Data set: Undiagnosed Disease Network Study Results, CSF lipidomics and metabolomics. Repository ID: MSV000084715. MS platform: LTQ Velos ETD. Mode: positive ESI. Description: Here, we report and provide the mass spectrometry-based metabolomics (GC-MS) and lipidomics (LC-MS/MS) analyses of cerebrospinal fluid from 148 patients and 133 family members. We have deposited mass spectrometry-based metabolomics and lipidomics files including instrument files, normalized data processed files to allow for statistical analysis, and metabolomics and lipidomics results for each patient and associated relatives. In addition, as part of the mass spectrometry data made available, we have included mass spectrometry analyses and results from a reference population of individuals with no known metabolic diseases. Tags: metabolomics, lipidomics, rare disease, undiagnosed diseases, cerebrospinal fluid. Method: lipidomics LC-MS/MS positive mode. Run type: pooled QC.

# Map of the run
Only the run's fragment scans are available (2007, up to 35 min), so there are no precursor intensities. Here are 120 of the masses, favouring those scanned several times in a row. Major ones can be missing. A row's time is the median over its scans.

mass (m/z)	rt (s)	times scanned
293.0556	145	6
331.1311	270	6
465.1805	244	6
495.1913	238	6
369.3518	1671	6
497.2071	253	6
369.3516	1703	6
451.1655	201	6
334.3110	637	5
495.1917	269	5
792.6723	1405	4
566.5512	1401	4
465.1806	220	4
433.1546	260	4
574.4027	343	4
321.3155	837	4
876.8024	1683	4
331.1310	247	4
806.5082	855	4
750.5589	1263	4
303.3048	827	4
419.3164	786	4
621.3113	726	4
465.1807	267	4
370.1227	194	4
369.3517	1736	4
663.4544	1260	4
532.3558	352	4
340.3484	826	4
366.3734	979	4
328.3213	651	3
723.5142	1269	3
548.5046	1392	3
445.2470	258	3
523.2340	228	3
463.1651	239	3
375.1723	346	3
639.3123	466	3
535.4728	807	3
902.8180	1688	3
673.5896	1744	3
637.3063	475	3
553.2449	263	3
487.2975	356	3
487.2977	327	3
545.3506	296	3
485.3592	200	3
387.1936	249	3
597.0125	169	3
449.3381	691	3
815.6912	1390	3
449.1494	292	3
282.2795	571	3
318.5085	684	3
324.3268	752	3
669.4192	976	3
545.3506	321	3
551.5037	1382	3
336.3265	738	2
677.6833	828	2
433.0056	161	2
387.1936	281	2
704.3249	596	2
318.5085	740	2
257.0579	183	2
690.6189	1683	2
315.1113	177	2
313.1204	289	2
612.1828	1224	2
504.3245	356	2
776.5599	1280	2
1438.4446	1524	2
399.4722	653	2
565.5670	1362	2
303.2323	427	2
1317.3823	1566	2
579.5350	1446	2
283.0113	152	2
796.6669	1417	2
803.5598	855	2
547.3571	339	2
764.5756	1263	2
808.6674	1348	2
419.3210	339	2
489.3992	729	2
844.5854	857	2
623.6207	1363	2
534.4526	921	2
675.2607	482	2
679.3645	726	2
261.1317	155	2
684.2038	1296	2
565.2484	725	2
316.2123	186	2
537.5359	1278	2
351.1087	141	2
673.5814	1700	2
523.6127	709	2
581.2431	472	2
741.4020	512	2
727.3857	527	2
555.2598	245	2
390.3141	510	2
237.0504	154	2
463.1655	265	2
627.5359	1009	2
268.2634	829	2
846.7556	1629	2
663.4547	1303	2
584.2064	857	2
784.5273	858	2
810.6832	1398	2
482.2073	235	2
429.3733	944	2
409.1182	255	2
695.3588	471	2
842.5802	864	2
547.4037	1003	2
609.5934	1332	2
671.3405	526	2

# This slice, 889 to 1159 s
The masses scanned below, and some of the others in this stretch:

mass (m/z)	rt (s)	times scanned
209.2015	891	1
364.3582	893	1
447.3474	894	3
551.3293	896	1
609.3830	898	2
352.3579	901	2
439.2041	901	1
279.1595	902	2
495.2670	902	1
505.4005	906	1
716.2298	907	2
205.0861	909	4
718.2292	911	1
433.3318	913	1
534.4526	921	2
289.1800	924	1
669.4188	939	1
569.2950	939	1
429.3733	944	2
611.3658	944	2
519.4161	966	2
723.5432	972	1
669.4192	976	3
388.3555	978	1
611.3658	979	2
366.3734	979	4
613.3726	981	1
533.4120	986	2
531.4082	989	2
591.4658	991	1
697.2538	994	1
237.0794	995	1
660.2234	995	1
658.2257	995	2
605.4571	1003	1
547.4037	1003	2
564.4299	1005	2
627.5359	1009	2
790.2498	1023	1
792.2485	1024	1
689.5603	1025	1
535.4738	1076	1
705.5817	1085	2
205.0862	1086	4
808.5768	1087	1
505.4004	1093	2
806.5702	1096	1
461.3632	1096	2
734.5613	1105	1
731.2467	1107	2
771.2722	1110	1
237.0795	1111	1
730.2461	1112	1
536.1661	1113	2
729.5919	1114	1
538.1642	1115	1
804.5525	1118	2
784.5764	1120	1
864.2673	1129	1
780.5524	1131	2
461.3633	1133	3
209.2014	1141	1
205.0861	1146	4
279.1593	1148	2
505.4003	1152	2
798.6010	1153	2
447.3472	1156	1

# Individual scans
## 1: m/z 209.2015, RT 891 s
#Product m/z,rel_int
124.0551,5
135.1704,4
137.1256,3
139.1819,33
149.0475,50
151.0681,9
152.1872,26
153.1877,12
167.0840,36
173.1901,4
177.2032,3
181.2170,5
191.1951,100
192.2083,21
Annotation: Likely siloxane background ion. This scan alone may not settle the call. (p = 0.93)

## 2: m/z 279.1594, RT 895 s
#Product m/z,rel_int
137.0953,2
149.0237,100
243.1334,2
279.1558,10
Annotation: [M+H]+ of C16H22O4; a weak lead is Dibutyl phthalate, CCCCOC(=O)c1ccccc1C(=O)OCCCC or something close to it. (p = 0.51).
Peaks: 149.0237: C8H5O3+

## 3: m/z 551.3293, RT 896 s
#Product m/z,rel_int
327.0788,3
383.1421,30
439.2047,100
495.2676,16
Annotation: [M+H]+ of C34H47O4P; best candidate, uncertain: bis(2,4-ditert-butylphenyl) phenyl phosphate, CC(C)(C)c1ccc(OP(=O)(Oc2ccccc2)Oc2ccc(C(C)(C)C)cc2C(C)(C)C)c(C(C)(C)C)c1. (p = 0.55).
Peaks: 383.1421: C22H24O4P+; 439.2047: C26H32O4P+; 495.2676: C30H40O4P+ (loss of C4H8)
Ranked candidates for C34H47O4P [M+H]+: bis(2,4-ditert-butylphenyl) phenyl phosphate, CC(C)(C)c1ccc(OP(=O)(Oc2ccccc2)Oc2ccc(C(C)(C)C)cc2C(C)(C)C)c(C(C)(C)C)c1 0.55; not listed 0.45

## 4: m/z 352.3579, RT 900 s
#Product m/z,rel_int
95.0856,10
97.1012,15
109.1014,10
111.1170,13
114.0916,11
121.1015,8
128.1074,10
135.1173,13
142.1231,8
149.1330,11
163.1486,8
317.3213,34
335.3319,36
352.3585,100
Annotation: Tentatively the lipid FA 23:1 amide (C23H45NO, [M+H]+). (p = 0.52).
Peaks: 95.0856: C7H11+; 97.1012: C7H13+; 109.1014: C8H13+; 111.1170: C8H15+; 114.0916: C6H12NO+; 121.1015: C9H13+; 128.1074: C7H14NO+; 135.1173: C10H15+; 142.1231: C8H16NO+; 149.1330: C11H17+; 163.1486: C12H19+; 317.3213: C23H41+ (loss of H2O + NH3); 335.3319: C23H43O+ (loss of NH3); 352.3585: precursor

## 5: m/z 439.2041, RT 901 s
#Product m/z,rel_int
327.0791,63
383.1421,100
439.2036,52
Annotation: C26H32O4P+; most likely C26H31O4P as [M+H]+. No structure assigned. (p = 0.78).
Peaks: 327.0791: C18H16O4P+; 383.1421: C22H24O4P+ (loss of C4H8); 439.2036: precursor

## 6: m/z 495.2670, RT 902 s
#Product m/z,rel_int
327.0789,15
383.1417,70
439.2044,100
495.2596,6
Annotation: [M+H]+ of C30H39O4P; best candidate, uncertain: tris(4-tert-butylphenyl) phosphate, CC(C)(C)c1ccc(OP(=O)(Oc2ccc(C(C)(C)C)cc2)Oc2ccc(C(C)(C)C)cc2)cc1. (p = 0.53).
Peaks: 327.0789: C18H16O4P+; 383.1417: C22H24O4P+; 439.2044: C26H32O4P+ (loss of C4H8)
Ranked candidates for C30H39O4P [M+H]+: tris(4-tert-butylphenyl) phosphate, CC(C)(C)c1ccc(OP(=O)(Oc2ccc(C(C)(C)C)cc2)Oc2ccc(C(C)(C)C)cc2)cc1 0.53; Tris(tert-butylphenyl) phosphate, CC(C)(C)c1ccccc1OP(=O)(Oc1ccccc1C(C)(C)C)Oc1ccccc1C(C)(C)C 0.09; tris[4-(2-methylpropyl)phenyl] phosphate, CC(C)Cc1ccc(OP(=O)(Oc2ccc(CC(C)C)cc2)Oc2ccc(CC(C)C)cc2)cc1 0.06; not listed 0.32

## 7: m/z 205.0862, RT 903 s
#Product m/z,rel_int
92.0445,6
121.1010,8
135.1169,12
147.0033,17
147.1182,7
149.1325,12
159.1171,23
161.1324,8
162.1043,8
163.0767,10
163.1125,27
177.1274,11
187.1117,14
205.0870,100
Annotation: Tentative composition C12H13O3+. This scan alone may not settle the call.

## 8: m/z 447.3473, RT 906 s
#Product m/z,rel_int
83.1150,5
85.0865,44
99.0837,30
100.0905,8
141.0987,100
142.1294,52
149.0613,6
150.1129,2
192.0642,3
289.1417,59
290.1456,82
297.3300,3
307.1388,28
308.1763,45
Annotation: Tentative composition C28H47O4+. This scan alone may not settle the call. Some main peaks are unassigned, so the spectrum may be mixed.

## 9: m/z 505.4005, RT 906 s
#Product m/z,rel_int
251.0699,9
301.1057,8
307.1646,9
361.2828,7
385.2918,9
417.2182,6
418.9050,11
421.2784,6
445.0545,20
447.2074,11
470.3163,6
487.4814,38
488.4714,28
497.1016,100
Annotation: Tentative composition C30H53N2O4+. This scan alone may not settle the call. Some main peaks are unassigned, so the spectrum may be mixed.

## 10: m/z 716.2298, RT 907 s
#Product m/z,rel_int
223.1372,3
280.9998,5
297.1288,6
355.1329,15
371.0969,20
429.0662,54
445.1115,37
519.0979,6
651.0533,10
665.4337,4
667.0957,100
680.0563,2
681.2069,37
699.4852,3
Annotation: Likely siloxane background ion. This scan alone may not settle the call. (p = 0.93)

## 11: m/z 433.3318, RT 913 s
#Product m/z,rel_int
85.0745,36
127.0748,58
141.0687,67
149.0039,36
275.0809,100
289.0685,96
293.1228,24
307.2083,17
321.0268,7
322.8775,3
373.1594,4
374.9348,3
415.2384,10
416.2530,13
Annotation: Tentative composition C27H45O4+. Some main peaks are unassigned, so the spectrum may be mixed.

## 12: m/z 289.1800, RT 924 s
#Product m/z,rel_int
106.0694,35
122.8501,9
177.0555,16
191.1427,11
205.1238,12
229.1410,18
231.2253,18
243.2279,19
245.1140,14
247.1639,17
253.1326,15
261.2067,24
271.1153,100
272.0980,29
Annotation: Tentative composition C18H25O3+. Some main peaks are unassigned, so the spectrum may be mixed.

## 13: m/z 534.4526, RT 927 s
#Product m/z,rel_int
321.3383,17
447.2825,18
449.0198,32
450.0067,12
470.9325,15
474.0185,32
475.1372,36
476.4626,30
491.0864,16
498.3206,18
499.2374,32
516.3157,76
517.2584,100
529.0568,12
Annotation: Tentative composition C33H60NO4+. This scan alone may not settle the call. Some main peaks are unassigned, so the spectrum may be mixed.

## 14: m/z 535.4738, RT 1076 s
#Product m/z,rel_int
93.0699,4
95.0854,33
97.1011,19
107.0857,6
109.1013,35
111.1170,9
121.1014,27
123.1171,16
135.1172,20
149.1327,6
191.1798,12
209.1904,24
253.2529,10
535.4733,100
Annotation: Tentative composition C34H63O4+.
Peaks: 93.0699: C7H9+; 95.0854: C7H11+; 97.1011: C7H13+; 107.0857: C8H11+; 109.1013: C8H13+; 111.1170: C8H15+; 121.1014: C9H13+; 123.1171: C9H15+; 135.1172: C10H15+; 149.1327: C11H17+; 191.1798: C14H23+; 209.1904: C14H25O+; 253.2529: C17H33O+; 535.4733: precursor

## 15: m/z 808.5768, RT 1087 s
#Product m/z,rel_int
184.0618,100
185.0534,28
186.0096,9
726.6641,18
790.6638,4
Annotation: Tentative composition C46H81NO8P+. What was isolated is the M+2 isotope of that ion.

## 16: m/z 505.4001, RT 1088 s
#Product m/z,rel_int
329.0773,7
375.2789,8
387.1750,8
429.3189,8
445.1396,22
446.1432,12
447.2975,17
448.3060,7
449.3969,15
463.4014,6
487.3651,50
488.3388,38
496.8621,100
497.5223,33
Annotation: Tentative composition C30H53N2O4+. This scan alone may not settle the call.

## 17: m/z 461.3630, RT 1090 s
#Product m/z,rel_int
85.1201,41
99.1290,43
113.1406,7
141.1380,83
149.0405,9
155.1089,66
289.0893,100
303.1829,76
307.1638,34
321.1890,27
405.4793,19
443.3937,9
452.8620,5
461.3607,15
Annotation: Tentative composition C29H49O4+. This scan alone may not settle the call. Some main peaks are unassigned, so the spectrum may be mixed.

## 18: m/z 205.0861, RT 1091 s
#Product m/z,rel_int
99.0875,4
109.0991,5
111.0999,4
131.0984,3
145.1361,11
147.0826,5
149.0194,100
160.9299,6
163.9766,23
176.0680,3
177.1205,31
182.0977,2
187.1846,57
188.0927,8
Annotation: Tentative composition C12H13O3+. This scan alone may not settle the call. Some main peaks are unassigned, so the spectrum may be mixed.

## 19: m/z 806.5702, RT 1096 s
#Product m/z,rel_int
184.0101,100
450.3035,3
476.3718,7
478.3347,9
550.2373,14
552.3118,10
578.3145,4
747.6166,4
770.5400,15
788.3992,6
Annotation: Tentative composition C46H81NO8P+.

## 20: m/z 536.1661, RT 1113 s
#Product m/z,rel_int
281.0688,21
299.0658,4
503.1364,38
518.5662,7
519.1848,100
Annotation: Likely siloxane background ion. This scan alone may not settle the call. (p = 0.93)

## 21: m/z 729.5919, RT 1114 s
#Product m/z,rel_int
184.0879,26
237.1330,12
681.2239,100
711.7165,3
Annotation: Tentative composition C41H82N2O6P+. This scan alone may not settle the call. Some main peaks are unassigned, so the spectrum may be mixed.

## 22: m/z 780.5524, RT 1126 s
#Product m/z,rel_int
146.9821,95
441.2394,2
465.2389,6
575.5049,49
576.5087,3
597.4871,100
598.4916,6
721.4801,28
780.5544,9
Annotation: C42H80NNaO8P+; most likely C42H80NO8P as [M+Na]+. No structure assigned. (p = 0.83).
Peaks: 146.9821: C2H5NaO4P+; 465.2389: C23H39NaO6P+; 575.5049: C37H67O4+; 721.4801: C39H71NaO8P+ (loss of C3H9N); 780.5544: precursor

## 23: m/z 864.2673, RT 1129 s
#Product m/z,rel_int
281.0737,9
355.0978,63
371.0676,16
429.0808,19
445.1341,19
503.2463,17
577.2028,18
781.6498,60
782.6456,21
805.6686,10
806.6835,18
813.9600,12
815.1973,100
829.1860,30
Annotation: Likely siloxane background ion. This scan alone may not settle the call. (p = 0.93)

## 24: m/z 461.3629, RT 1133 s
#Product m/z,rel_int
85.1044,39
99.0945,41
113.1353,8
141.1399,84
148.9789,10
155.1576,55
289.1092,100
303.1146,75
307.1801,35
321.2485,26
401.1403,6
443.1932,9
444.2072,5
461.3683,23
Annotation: Ion formula C29H49O4+; adduct and structure open. This scan alone may not settle the call. Some main peaks are unassigned, so the spectrum may be mixed.

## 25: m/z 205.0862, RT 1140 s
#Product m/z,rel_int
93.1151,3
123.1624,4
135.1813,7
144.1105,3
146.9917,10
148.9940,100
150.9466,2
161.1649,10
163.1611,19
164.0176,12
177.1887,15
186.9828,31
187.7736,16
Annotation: Tentative composition C12H13O3+. This scan alone may not settle the call. Some main peaks are unassigned, so the spectrum may be mixed.

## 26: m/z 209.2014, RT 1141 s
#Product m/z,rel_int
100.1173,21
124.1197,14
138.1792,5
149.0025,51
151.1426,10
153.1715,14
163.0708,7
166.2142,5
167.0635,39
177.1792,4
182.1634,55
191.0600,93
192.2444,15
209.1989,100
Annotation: Ion formula C13H25N2+; adduct and structure open. This scan alone may not settle the call.

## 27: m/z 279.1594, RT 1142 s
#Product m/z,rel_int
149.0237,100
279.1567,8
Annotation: C16H23O4+; most likely C16H22O4 as [M+H]+. No structure assigned. (p = 0.78).
Peaks: 149.0237: C8H5O3+; 279.1567: precursor
Ranked candidates for C16H22O4 [M+H]+: Dibutyl phthalate, CCCCOC(=O)c1ccccc1C(=O)OCCCC 0.30; Diisobutyl phthalate, CC(C)COC(=O)c1ccccc1C(=O)OCC(C)C 0.07; Octyl hydrogen phthalate, CCCCCCCCOC(=O)c1ccccc1C(=O)O 0.07; not listed 0.56

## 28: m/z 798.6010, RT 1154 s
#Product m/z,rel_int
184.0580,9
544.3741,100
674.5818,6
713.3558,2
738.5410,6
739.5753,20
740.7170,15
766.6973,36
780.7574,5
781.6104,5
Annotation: Tentative composition C45H85NO8P+.

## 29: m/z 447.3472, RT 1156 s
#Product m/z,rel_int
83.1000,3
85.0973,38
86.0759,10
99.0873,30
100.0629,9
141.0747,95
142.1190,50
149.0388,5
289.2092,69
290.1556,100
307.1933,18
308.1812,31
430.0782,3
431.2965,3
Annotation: Tentative composition C28H47O4+. This scan alone may not settle the call. Some main peaks are unassigned, so the spectrum may be mixed.

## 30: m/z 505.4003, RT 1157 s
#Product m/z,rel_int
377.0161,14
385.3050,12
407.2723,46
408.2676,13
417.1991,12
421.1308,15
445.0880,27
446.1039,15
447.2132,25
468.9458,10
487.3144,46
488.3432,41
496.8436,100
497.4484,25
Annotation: Tentative composition C30H53N2O4+. This scan alone may not settle the call. Some main peaks are unassigned, so the spectrum may be mixed.

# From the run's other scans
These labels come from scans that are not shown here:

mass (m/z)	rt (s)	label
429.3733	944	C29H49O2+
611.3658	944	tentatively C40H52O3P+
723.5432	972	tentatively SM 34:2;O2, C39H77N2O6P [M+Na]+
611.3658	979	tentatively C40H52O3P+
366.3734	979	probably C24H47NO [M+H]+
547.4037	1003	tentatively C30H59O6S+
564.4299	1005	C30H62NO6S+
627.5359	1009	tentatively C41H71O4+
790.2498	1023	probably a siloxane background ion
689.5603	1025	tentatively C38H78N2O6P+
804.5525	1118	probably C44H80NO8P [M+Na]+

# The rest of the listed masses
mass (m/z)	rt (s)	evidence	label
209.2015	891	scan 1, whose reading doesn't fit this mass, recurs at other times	unlabelled (perhaps background, or a peak's tail)
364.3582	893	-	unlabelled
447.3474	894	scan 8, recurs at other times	tentatively C28H47O4+ (the spectrum may be mixed) (perhaps background, or a peak's tail)
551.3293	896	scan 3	tentatively bis(2,4-ditert-butylphenyl) phenyl phosphate, C34H47O4P [M+H]+, usually a lab contaminant
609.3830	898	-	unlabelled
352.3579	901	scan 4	tentatively FA 23:1 amide, C23H45NO [M+H]+, usually a lab contaminant
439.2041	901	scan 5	probably C26H31O4P [M+H]+
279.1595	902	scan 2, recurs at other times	tentatively Dibutyl phthalate or an isomer, C16H22O4 [M+H]+, usually a lab contaminant (perhaps background, or a peak's tail)
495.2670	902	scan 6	tentatively tris(4-tert-butylphenyl) phosphate, C30H39O4P [M+H]+, usually a lab contaminant
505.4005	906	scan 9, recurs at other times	tentatively C30H53N2O4+ (the spectrum may be mixed) (perhaps background, or a peak's tail)
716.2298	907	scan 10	probably a siloxane background ion
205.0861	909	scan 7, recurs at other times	tentatively C12H13O3+ (perhaps background, or a peak's tail)
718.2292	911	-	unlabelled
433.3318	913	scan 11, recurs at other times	tentatively C27H45O4+ (the spectrum may be mixed) (perhaps background, or a peak's tail)
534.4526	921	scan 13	tentatively C33H60NO4+ (the spectrum may be mixed)
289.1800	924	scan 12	tentatively C18H25O3+ (the spectrum may be mixed)
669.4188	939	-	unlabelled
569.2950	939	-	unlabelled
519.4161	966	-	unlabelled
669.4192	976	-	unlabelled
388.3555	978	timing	probably [M+Na]+ of the molecule that gives 366.3734 (C24H47NO)
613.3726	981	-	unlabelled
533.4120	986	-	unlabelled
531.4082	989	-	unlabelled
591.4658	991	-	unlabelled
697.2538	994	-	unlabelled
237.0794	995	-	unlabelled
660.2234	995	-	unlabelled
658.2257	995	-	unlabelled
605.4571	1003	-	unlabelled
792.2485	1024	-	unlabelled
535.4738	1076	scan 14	tentatively C34H63O4+
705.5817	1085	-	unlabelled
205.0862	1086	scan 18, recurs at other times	tentatively C12H13O3+ (the spectrum may be mixed) (perhaps background, or a peak's tail)
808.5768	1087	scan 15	perhaps an isotope peak of C46H81NO8P+
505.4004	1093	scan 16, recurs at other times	tentatively C30H53N2O4+ (perhaps background, or a peak's tail)
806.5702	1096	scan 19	tentatively C46H81NO8P+
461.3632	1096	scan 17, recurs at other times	tentatively C29H49O4+ (the spectrum may be mixed) (perhaps background, or a peak's tail)
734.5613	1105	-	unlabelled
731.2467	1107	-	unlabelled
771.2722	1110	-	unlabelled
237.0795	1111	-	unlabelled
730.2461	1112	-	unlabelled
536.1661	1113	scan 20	probably a siloxane background ion
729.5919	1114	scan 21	tentatively C41H82N2O6P+ (the spectrum may be mixed)
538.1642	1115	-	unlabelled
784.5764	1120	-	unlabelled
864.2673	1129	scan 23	probably a siloxane background ion
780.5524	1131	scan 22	probably C42H80NO8P [M+Na]+
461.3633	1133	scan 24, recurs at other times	probably C29H49O4+ (the spectrum may be mixed) (perhaps background, or a peak's tail)
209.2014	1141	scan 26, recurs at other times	probably C13H25N2+ (perhaps background, or a peak's tail)
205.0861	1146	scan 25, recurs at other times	tentatively C12H13O3+ (the spectrum may be mixed) (perhaps background, or a peak's tail)
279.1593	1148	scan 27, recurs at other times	probably C16H22O4 [M+H]+ (perhaps background, or a peak's tail)
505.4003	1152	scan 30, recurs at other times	tentatively C30H53N2O4+ (the spectrum may be mixed) (perhaps background, or a peak's tail)
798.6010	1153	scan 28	tentatively C45H85NO8P+
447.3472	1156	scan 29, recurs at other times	tentatively C28H47O4+ (the spectrum may be mixed) (perhaps background, or a peak's tail)

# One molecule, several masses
- At 979 s, 2 masses probably come from one molecule, C24H47NO: 366.3734 [M+H]+ and 388.3555 [M+Na]+.